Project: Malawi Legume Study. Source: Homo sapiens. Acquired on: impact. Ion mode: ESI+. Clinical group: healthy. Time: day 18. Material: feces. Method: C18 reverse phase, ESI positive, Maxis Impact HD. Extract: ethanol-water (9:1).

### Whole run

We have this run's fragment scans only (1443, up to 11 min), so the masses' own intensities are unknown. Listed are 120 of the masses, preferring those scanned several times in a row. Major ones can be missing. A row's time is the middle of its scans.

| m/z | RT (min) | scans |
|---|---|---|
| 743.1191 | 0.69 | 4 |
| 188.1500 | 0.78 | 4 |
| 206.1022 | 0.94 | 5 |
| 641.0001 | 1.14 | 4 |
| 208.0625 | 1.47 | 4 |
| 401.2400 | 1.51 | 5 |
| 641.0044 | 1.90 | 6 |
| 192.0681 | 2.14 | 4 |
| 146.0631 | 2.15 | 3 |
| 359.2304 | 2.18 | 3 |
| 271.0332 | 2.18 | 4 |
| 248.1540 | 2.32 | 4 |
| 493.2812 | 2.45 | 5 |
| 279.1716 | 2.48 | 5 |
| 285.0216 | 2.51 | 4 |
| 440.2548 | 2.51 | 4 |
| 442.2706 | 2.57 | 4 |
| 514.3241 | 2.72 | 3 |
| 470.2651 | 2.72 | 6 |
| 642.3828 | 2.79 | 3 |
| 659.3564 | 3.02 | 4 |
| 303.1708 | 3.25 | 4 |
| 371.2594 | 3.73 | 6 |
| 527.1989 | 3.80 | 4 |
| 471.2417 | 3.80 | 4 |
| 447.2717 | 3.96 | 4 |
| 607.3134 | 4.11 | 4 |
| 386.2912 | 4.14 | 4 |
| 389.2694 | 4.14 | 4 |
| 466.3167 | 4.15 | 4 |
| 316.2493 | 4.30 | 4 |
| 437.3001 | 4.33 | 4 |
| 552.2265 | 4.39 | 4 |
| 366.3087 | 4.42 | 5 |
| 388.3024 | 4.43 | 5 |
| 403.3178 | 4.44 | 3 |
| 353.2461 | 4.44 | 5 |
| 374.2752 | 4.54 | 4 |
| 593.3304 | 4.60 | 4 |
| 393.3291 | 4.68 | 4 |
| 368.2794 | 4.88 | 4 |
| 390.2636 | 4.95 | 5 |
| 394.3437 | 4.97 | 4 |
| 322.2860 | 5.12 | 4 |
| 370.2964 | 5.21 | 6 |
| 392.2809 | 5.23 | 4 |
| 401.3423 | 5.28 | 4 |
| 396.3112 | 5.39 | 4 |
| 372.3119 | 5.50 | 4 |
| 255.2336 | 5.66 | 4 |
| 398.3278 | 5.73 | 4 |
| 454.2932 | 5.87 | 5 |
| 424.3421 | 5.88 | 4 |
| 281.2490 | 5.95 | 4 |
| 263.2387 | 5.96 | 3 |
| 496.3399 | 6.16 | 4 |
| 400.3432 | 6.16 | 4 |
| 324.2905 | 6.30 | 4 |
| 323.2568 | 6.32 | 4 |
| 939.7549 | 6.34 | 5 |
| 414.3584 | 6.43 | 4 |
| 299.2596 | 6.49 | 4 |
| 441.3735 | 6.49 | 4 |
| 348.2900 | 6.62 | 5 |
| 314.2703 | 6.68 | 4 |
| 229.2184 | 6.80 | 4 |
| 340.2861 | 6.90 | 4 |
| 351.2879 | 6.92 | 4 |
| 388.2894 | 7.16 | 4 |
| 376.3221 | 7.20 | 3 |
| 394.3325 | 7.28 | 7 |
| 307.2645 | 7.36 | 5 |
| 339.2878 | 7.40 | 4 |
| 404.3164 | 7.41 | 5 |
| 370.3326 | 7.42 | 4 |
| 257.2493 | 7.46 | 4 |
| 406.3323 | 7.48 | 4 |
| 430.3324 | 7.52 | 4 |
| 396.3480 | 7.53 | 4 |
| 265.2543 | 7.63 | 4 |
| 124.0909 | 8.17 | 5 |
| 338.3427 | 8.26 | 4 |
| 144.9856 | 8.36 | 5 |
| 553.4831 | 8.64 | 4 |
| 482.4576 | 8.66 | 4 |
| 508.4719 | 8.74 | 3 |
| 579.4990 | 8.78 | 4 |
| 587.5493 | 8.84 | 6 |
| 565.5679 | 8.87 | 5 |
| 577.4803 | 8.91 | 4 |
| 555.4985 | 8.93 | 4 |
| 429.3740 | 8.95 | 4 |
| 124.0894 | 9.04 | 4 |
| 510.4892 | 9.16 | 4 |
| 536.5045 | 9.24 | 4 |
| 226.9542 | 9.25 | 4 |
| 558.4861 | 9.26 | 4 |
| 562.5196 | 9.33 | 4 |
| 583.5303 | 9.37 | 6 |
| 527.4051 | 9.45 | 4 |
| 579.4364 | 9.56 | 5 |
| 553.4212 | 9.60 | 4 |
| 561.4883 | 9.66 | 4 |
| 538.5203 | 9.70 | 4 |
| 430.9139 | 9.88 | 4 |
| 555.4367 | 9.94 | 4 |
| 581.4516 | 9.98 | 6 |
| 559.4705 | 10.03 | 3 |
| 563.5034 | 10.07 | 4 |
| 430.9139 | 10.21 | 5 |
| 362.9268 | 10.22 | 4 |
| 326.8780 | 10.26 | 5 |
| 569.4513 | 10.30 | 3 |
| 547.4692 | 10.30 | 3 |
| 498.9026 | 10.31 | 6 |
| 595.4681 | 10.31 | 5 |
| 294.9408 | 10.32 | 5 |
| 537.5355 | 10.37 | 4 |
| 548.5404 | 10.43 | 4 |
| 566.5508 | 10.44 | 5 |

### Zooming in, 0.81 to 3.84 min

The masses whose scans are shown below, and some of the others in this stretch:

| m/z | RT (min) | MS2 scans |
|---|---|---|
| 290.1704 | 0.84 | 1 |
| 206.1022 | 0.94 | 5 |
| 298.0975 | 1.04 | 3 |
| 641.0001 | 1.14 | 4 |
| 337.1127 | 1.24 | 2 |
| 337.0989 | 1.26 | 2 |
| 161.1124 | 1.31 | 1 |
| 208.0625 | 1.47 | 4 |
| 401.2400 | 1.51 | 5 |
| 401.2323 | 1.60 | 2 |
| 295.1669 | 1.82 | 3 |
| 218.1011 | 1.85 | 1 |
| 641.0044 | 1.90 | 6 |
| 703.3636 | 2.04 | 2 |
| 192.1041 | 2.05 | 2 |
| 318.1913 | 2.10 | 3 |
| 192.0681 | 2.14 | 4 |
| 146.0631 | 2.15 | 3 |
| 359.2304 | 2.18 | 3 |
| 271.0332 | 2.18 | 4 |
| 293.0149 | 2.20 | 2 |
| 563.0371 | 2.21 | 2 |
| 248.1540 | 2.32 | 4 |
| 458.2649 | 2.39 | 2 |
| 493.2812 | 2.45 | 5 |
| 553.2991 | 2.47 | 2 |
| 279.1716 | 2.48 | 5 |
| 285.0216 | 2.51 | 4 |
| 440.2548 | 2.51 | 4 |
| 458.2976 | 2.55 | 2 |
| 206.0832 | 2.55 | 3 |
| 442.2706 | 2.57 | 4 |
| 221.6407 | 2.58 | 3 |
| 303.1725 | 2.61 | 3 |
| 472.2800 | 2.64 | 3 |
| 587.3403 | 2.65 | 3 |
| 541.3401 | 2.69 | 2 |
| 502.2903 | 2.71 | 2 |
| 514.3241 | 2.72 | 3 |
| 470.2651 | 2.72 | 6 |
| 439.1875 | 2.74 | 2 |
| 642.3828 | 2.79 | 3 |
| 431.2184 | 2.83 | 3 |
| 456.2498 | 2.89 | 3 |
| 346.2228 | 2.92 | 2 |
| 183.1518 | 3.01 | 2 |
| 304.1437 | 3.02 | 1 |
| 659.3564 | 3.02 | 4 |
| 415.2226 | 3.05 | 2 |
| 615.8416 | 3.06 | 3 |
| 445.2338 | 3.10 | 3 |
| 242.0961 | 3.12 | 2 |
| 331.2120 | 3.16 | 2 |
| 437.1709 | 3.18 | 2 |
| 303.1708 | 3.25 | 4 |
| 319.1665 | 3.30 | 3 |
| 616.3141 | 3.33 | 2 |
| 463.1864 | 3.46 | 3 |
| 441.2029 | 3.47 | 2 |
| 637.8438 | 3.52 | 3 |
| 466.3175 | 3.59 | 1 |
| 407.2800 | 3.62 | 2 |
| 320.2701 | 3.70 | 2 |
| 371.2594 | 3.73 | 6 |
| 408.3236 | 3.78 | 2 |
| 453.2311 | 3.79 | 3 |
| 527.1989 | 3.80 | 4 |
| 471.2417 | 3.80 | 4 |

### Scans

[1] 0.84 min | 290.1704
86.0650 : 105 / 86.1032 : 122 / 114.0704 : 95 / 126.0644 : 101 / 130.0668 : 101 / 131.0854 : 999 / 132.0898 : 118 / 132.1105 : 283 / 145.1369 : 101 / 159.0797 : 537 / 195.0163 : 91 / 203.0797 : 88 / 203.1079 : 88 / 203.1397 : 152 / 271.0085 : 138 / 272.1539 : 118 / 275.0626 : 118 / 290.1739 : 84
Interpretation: Low-mass fragments fit 131.0854 C10H11+. Formula: undetermined. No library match.

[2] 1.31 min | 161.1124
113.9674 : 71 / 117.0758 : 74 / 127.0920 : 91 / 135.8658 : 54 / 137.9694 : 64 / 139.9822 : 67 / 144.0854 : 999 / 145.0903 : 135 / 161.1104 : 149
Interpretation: C7H17N2S+; most likely C7H16N2S as [M+H]+. No structure assigned.
Annotated peaks:
- 161.1104 precursor
- 144.0854 C7H14NS+

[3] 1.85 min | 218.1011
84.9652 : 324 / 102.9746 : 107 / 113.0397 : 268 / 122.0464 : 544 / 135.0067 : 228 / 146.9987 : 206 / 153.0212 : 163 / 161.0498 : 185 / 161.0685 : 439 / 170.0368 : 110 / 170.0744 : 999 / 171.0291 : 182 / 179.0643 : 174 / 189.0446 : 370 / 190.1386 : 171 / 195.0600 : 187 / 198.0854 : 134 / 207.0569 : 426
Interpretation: Low-mass fragments fit 113.0397 C9H5+. Formula: undetermined. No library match.

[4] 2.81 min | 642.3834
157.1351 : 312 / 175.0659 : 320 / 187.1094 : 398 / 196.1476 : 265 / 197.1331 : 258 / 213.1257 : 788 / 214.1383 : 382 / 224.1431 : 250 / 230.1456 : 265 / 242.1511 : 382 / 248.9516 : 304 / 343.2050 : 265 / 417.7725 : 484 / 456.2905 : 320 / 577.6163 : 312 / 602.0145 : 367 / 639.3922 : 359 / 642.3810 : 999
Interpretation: Composition C29H52N7O9+; not identified further. This scan alone may not settle the call.

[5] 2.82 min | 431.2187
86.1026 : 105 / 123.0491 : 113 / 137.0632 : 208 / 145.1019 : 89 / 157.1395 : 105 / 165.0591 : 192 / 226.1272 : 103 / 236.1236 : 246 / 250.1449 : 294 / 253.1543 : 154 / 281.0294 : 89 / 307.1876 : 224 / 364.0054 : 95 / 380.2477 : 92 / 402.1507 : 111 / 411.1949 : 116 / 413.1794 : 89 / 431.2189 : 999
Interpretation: Tentative composition C23H31N2O6+. This scan alone may not settle the call.

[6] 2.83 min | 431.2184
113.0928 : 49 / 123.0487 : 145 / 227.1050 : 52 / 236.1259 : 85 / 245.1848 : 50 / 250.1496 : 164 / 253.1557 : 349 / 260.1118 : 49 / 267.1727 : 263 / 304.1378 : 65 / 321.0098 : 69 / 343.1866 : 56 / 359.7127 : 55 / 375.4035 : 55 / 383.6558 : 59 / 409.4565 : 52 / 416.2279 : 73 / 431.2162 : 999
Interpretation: Tentative composition C23H31N2O6+.

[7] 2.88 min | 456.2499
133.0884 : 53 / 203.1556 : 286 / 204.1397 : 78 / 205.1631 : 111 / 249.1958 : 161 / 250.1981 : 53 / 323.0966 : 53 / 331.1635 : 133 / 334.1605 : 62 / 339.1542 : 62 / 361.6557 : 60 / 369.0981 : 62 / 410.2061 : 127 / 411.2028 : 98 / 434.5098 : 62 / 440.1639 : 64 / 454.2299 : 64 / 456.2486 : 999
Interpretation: Mass differences fit C2H6O to 410.2061. Formula: undetermined. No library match.

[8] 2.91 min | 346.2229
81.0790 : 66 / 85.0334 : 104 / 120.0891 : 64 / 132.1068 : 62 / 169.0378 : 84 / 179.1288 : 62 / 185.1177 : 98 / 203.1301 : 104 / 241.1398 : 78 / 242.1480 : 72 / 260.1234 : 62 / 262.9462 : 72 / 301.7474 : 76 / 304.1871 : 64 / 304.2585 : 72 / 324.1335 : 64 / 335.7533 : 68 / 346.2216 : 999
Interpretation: Composition C17H32NO6+; not identified further. This scan alone may not settle the call.

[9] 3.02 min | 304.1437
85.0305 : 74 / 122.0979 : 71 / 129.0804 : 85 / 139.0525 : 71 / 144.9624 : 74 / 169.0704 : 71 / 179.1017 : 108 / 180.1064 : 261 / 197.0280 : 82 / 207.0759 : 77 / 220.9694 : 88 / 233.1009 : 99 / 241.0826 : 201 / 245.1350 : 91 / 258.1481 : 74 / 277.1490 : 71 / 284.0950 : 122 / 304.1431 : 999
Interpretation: Low-mass fragments fit 122.0979 C8H12N+. Formula: undetermined. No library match.

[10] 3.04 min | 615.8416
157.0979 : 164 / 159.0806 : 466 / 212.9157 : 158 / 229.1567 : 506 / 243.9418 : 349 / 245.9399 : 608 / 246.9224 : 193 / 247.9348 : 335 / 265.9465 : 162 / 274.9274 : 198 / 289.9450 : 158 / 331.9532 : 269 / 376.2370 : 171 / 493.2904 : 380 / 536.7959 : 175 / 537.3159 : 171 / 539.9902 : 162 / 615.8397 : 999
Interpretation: Likely inorganic or metal-containing ion. This scan alone may not settle the call.

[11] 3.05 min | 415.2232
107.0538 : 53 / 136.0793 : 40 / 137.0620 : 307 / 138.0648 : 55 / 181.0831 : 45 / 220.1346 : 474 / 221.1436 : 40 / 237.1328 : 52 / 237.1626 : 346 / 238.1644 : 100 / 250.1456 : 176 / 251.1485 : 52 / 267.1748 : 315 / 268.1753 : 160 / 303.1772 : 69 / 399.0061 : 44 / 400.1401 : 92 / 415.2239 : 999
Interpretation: Tentative composition C23H31N2O5+. This scan alone may not settle the call.
Annotated peaks:
- 415.2239 precursor
- 303.1772 C22H23O+
- 267.1748 C19H23O+
- 250.1456 C14H20NO3+
- 237.1626 C18H21+
- 220.1346 C13H18NO2+
- 181.0831 C5H13N2O5+

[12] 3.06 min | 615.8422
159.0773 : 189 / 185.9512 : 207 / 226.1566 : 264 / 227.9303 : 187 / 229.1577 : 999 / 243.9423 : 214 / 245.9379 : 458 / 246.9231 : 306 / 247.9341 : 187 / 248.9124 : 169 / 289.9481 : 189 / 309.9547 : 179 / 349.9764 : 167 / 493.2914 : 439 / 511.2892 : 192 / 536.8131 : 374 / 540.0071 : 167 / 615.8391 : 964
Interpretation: Likely inorganic or metal-containing ion. This scan alone may not settle the call.

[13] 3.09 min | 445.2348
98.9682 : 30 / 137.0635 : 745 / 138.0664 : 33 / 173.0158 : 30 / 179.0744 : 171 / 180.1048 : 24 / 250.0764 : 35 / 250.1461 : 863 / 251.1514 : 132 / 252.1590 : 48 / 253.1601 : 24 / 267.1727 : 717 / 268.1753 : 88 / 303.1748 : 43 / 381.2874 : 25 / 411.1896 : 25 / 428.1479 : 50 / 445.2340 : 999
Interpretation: Tentatively JBIR-94, COc1cc(CCC(=O)NCCCCNC(=O)CCc2ccc(O)c(OC)c2)ccc1O (C24H32N2O6, [M+H]+).
Possible structures for C24H32N2O6 [M+H]+ (probability):
- JBIR-94, COc1cc(CCC(=O)NCCCCNC(=O)CCc2ccc(O)c(OC)c2)ccc1O (64%)
- other (36%)
Annotated peaks:
- 445.2340 precursor
- 303.1748 C22H23O+
- 252.1590 C14H22NO3+

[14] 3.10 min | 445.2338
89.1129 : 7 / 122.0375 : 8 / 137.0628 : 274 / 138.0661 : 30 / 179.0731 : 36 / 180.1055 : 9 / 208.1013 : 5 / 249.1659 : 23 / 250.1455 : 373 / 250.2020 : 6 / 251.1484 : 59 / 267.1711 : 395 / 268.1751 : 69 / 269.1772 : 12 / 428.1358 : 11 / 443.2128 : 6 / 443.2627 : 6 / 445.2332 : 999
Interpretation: Tentatively JBIR-94, COc1cc(CCC(=O)NCCCCNC(=O)CCc2ccc(O)c(OC)c2)ccc1O (C24H32N2O6, [M+H]+). Likely class: Phenols.
Possible structures for C24H32N2O6 [M+H]+ (probability):
- JBIR-94, COc1cc(CCC(=O)NCCCCNC(=O)CCc2ccc(O)c(OC)c2)ccc1O (67%)
- other (33%)
Annotated peaks:
- 445.2332 precursor
- 267.1711 C14H23N2O3+
- 250.1455 C14H20NO3+
- 249.1659 C19H21+

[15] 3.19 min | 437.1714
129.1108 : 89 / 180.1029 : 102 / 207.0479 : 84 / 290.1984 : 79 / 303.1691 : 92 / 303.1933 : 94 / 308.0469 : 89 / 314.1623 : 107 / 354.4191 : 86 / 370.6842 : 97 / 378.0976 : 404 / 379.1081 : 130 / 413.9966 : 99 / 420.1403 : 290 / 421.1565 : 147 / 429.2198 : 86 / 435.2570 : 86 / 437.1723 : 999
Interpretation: Tentative composition C24H25N2O6+.

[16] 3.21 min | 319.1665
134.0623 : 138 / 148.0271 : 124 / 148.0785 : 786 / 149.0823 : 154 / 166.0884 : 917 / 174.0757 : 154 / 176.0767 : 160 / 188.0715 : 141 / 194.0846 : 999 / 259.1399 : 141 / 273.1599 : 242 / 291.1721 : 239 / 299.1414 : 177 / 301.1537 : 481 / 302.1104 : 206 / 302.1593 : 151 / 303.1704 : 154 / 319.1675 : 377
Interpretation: Composition C17H23N2O4+; not identified further. This scan alone may not settle the call. Much of the strong signal is not assigned to this ion.

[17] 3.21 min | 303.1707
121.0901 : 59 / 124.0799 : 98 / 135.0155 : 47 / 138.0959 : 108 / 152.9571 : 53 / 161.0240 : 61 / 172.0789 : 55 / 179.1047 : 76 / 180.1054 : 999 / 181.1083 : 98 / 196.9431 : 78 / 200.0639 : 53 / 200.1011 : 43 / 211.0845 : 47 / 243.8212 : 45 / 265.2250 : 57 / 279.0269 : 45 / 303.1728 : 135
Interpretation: Composition C17H23N2O3+; not identified further. This scan alone may not settle the call. Much of the strong signal is not assigned to this ion.

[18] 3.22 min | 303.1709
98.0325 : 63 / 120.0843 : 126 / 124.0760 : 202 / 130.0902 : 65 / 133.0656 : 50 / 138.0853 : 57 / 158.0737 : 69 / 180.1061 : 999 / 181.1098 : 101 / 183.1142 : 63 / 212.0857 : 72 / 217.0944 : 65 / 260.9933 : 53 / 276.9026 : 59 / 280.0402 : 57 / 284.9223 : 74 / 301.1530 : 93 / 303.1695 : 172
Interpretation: Tentative composition C17H23N2O3+. Much of the strong signal is not assigned to this ion.

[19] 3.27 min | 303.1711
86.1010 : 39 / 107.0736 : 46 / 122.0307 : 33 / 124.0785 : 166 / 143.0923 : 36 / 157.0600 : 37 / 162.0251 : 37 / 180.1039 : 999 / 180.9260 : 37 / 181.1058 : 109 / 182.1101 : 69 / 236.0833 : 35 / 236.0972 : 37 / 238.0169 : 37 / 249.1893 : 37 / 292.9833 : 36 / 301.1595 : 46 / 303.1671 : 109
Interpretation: C17H23N2O3+; most likely C17H22N2O3 as [M+H]+. No structure assigned. Much of the strong signal is not assigned to this ion.

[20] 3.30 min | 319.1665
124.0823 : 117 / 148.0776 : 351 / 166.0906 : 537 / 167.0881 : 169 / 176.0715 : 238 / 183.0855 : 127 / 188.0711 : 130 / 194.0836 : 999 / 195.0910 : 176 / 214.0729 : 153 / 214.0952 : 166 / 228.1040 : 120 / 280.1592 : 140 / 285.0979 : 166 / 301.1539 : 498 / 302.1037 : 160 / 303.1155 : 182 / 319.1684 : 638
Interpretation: Tentative composition C17H23N2O4+. Much of the strong signal is not assigned to this ion.

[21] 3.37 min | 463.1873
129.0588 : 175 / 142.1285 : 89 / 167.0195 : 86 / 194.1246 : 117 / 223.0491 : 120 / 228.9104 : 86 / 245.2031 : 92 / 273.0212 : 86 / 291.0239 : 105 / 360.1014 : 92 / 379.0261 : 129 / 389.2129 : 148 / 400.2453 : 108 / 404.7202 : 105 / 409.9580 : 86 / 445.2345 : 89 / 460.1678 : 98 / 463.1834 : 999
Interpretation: Tentative composition C24H28N2NaO6+. This scan alone may not settle the call.

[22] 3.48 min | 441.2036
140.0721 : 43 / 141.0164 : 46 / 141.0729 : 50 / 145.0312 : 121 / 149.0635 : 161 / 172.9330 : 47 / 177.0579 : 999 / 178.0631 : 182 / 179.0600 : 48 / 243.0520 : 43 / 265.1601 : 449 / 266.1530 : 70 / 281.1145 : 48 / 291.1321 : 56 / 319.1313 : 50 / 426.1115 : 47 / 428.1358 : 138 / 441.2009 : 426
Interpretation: [M+H]+ of C24H28N2O6; probably Diferuloyl putrescine, COc1cc(C=CC(=O)NCCCCNC(=O)C=Cc2ccc(O)c(OC)c2)ccc1O or a near isomer. Likely class: Cinnamic acids and derivatives.
Possible structures for C24H28N2O6 [M+H]+ (probability):
- Diferuloyl putrescine, COc1cc(C=CC(=O)NCCCCNC(=O)C=Cc2ccc(O)c(OC)c2)ccc1O (45%)
- COc1ccc(C=CC(=O)NCCCCNC(=O)C=Cc2ccc(OC)c(O)c2)cc1O (16%)
- COc1cc(C=CC(=O)N(CCCCN)C(=O)C=Cc2ccc(O)c(OC)c2)ccc1O (4%)
- COc1cc(C=CC(=O)C(N)(CCCN)C(=O)C=Cc2ccc(O)c(OC)c2)ccc1O (3%)
- other (32%)
Annotated peaks:
- 441.2009 precursor
- 291.1321 C15H19N2O4+
- 281.1145 C13H17N2O5+
- 266.1530 C18H20NO+
- 265.1601 C19H21O+
- 140.0721 C7H10NO2+

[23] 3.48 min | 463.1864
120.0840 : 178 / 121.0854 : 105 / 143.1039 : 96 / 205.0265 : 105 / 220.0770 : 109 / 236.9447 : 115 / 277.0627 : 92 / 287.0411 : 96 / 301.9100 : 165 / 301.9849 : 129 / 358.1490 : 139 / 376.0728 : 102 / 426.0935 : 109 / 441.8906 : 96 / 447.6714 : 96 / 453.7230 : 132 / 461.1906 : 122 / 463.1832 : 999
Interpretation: Appears at about the same time as scan 22, and together they fit one molecule, C24H28N2O6, as [M+H]+ there and [M+Na]+ here. The ion is then C24H28N2NaO6+.

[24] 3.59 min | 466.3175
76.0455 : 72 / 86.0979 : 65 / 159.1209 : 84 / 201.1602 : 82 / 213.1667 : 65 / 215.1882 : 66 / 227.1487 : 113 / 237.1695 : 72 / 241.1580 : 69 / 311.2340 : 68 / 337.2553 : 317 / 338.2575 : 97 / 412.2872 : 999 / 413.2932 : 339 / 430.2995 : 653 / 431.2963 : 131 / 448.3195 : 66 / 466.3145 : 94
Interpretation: Composition C26H44NO6+; not identified further.
Possible structures for C26H43NO6 [M+H]+ (probability):
- glycocholic acid, CC(CCC(=O)NCC(=O)O)C1CCC2C3C(O)CC4CC(O)CCC4(C)C3CC(O)C12C (10%)
- glycohyocholic acid, CC(CCC(=O)NCC(=O)O)C1CCC2C3C(O)C(O)C4CC(O)CCC4(C)C3CCC12C (6%)
- CC(CCC(=O)NCC(=O)O)C1CCC2C3(O)CCC4CC(O)CCC4(C)C3CC(O)C12C (5%)
- CC(CCC(=O)NCC(=O)O)C1CCC2C3CC(O)C4(O)CC(O)CCC4(C)C3CCC12C (3%)
- other (76%)
Annotated peaks:
- 466.3145 precursor
- 412.2872 C26H38NO3+
- 337.2553 C24H33O+
- 241.1580 C17H21O+
- 237.1695 C11H25O5+

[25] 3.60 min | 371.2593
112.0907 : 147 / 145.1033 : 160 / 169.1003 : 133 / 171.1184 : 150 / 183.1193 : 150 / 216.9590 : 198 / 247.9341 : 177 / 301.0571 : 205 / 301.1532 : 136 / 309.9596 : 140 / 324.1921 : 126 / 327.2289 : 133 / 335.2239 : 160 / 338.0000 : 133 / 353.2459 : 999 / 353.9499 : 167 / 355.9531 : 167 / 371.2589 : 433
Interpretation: Tentative composition C24H35O3+. Much of the strong signal is not assigned to this ion.

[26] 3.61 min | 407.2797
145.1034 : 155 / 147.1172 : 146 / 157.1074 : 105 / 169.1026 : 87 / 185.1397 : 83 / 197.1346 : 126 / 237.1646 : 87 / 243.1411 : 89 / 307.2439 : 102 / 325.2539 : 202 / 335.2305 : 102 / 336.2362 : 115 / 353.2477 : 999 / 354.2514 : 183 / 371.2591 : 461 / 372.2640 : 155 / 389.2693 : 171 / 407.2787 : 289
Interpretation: Composition C24H39O5+; not identified further.
Annotated peaks:
- 407.2787 precursor
- 389.2693 C24H37O4+
- 371.2591 C24H35O3+
- 353.2477 C24H33O2+
- 325.2539 C23H33O+
- 307.2439 C23H31+
- 169.1026 C13H13+
- 147.1172 C11H15+

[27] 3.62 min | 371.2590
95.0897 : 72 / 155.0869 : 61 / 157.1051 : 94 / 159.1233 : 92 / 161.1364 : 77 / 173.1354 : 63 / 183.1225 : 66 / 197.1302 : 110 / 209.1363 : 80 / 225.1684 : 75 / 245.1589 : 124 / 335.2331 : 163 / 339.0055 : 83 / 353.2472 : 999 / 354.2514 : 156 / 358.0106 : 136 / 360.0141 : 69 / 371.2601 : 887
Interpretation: Composition C24H35O3+; not identified further.
Annotated peaks:
- 371.2601 precursor
- 353.2472 C24H33O2+
- 155.0869 C12H11+

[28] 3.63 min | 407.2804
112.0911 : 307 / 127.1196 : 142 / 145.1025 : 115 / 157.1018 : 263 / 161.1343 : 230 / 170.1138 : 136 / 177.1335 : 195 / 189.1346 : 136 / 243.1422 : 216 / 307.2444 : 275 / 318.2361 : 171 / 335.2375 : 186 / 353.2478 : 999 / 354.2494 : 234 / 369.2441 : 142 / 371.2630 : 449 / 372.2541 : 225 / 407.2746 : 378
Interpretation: Composition C24H39O5+; not identified further.

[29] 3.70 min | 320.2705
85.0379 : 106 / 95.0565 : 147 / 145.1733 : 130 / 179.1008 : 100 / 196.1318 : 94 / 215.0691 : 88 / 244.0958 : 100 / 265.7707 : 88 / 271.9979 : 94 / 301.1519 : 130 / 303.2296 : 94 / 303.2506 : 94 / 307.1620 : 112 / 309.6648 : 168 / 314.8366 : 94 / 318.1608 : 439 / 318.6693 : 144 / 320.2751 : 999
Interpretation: Formula: undetermined. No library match.

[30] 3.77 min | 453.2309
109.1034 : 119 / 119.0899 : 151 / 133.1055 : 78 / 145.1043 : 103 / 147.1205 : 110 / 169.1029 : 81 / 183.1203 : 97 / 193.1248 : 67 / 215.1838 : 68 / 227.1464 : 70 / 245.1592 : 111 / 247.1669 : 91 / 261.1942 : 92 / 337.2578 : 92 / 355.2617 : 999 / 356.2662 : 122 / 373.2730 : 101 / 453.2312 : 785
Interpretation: Composition C24H37O6S+; not identified further. This ion alone may not settle the call.
Annotated peaks:
- 453.2312 precursor
- 373.2730 C24H37O3+
- 355.2617 C24H35O2+
- 337.2578 C21H37OS+
- 245.1592 C13H25O2S+
- 227.1464 C13H23OS+
- 215.1838 C13H27S+
- 193.1248 C9H21O2S+
- 183.1203 C11H19S+
- 147.1205 C8H19S+
- 145.1043 C8H17S+
- 133.1055 C7H17S+
- 119.0899 C6H15S+

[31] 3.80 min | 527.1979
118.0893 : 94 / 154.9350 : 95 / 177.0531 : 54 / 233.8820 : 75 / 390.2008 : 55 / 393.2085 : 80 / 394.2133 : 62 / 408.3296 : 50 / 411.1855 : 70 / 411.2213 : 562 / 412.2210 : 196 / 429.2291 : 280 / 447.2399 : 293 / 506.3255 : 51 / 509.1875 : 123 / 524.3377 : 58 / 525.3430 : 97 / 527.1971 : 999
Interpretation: Mass differences fit H2O to 509.1875, SO3 to 447.2399. Formula: undetermined. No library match.

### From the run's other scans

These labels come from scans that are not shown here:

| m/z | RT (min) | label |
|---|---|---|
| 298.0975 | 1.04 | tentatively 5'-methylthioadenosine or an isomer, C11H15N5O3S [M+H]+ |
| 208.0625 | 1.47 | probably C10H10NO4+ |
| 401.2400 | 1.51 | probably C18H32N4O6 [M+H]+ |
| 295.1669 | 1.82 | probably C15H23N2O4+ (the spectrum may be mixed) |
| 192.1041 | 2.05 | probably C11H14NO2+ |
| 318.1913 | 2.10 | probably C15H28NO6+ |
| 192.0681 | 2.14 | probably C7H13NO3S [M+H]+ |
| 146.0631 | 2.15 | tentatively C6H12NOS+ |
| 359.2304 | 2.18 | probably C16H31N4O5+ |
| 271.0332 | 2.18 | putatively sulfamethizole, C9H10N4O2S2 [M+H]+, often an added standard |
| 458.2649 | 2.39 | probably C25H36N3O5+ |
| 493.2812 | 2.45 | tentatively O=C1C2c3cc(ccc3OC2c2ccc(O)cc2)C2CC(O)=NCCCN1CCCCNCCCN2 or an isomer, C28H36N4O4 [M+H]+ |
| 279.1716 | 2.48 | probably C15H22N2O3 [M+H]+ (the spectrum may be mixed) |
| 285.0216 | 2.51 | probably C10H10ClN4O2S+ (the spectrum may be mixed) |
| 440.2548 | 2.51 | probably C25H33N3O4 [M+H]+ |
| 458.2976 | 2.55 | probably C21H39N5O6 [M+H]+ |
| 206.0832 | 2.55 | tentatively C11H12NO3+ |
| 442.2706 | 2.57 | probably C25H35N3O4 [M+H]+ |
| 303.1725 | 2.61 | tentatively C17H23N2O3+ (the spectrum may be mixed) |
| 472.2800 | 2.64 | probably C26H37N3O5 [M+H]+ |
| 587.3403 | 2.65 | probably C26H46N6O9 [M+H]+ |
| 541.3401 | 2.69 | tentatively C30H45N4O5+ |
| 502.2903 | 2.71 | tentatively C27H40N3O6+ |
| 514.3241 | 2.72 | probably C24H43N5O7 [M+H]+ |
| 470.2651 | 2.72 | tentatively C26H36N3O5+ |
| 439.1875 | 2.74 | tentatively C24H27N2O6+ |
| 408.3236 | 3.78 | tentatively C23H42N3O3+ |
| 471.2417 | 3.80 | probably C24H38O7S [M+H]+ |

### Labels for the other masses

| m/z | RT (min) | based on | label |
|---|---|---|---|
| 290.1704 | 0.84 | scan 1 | no label |
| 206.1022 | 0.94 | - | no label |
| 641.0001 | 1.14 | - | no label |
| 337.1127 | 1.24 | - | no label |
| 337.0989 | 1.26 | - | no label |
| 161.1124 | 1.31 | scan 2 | probably C7H16N2S [M+H]+ |
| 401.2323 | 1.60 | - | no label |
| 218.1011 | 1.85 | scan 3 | no label |
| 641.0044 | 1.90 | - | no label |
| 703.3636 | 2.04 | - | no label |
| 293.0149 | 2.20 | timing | probably [M+Na]+ of the molecule that gives 271.0332 (putatively sulfamethizole), often an added standard |
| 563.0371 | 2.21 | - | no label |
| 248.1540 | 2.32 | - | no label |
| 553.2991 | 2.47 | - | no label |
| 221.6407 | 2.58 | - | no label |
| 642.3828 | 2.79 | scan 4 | probably C29H52N7O9+ |
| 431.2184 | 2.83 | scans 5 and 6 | tentatively C23H31N2O6+ |
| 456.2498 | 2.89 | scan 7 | no label |
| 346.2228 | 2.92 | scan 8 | probably C17H32NO6+ |
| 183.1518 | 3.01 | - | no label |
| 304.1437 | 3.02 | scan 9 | no label |
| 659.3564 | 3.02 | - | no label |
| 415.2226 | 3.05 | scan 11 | tentatively C23H31N2O5+ |
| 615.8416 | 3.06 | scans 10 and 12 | probably an inorganic or metal-containing ion |
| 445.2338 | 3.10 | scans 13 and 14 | tentatively JBIR-94, C24H32N2O6 [M+H]+ |
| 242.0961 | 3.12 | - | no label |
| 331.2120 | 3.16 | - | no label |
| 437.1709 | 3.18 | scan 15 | tentatively C24H25N2O6+ |
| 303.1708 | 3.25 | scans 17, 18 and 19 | probably C17H22N2O3 [M+H]+ (the spectrum may be mixed) |
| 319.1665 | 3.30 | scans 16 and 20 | probably C17H23N2O4+ (the spectrum may be mixed) |
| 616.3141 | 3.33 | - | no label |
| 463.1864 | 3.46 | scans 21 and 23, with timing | probably [M+Na]+ of the molecule that gives 441.2029 (likely Diferuloyl putrescine or an isomer) |
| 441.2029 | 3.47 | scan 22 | likely Diferuloyl putrescine or an isomer, C24H28N2O6 [M+H]+ |
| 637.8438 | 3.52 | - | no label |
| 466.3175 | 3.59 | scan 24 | C26H44NO6+ |
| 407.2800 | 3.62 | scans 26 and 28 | C24H39O5+ |
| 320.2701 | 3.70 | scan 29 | no label |
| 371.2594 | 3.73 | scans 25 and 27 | tentatively C24H35O3+ (the spectrum may be mixed) |
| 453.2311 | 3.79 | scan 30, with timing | probably [M+H-H2O]+ of the molecule that gives 471.2417 (C24H38O7S) |
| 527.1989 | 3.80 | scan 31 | no label |

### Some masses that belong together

- At 2.18 min, 2 masses probably come from one molecule, putatively sulfamethizole (C9H10N4O2S2), often an added standard: 271.0332 [M+H]+ and 293.0149 [M+Na]+.
- At 3.47 min, 2 masses probably come from one molecule, likely Diferuloyl putrescine or an isomer (C24H28N2O6): 441.2029 [M+H]+ and 463.1864 [M+Na]+.
- At 3.80 min, 2 masses probably come from one molecule, C24H38O7S: 471.2417 [M+H]+ and 453.2311 [M+H-H2O]+.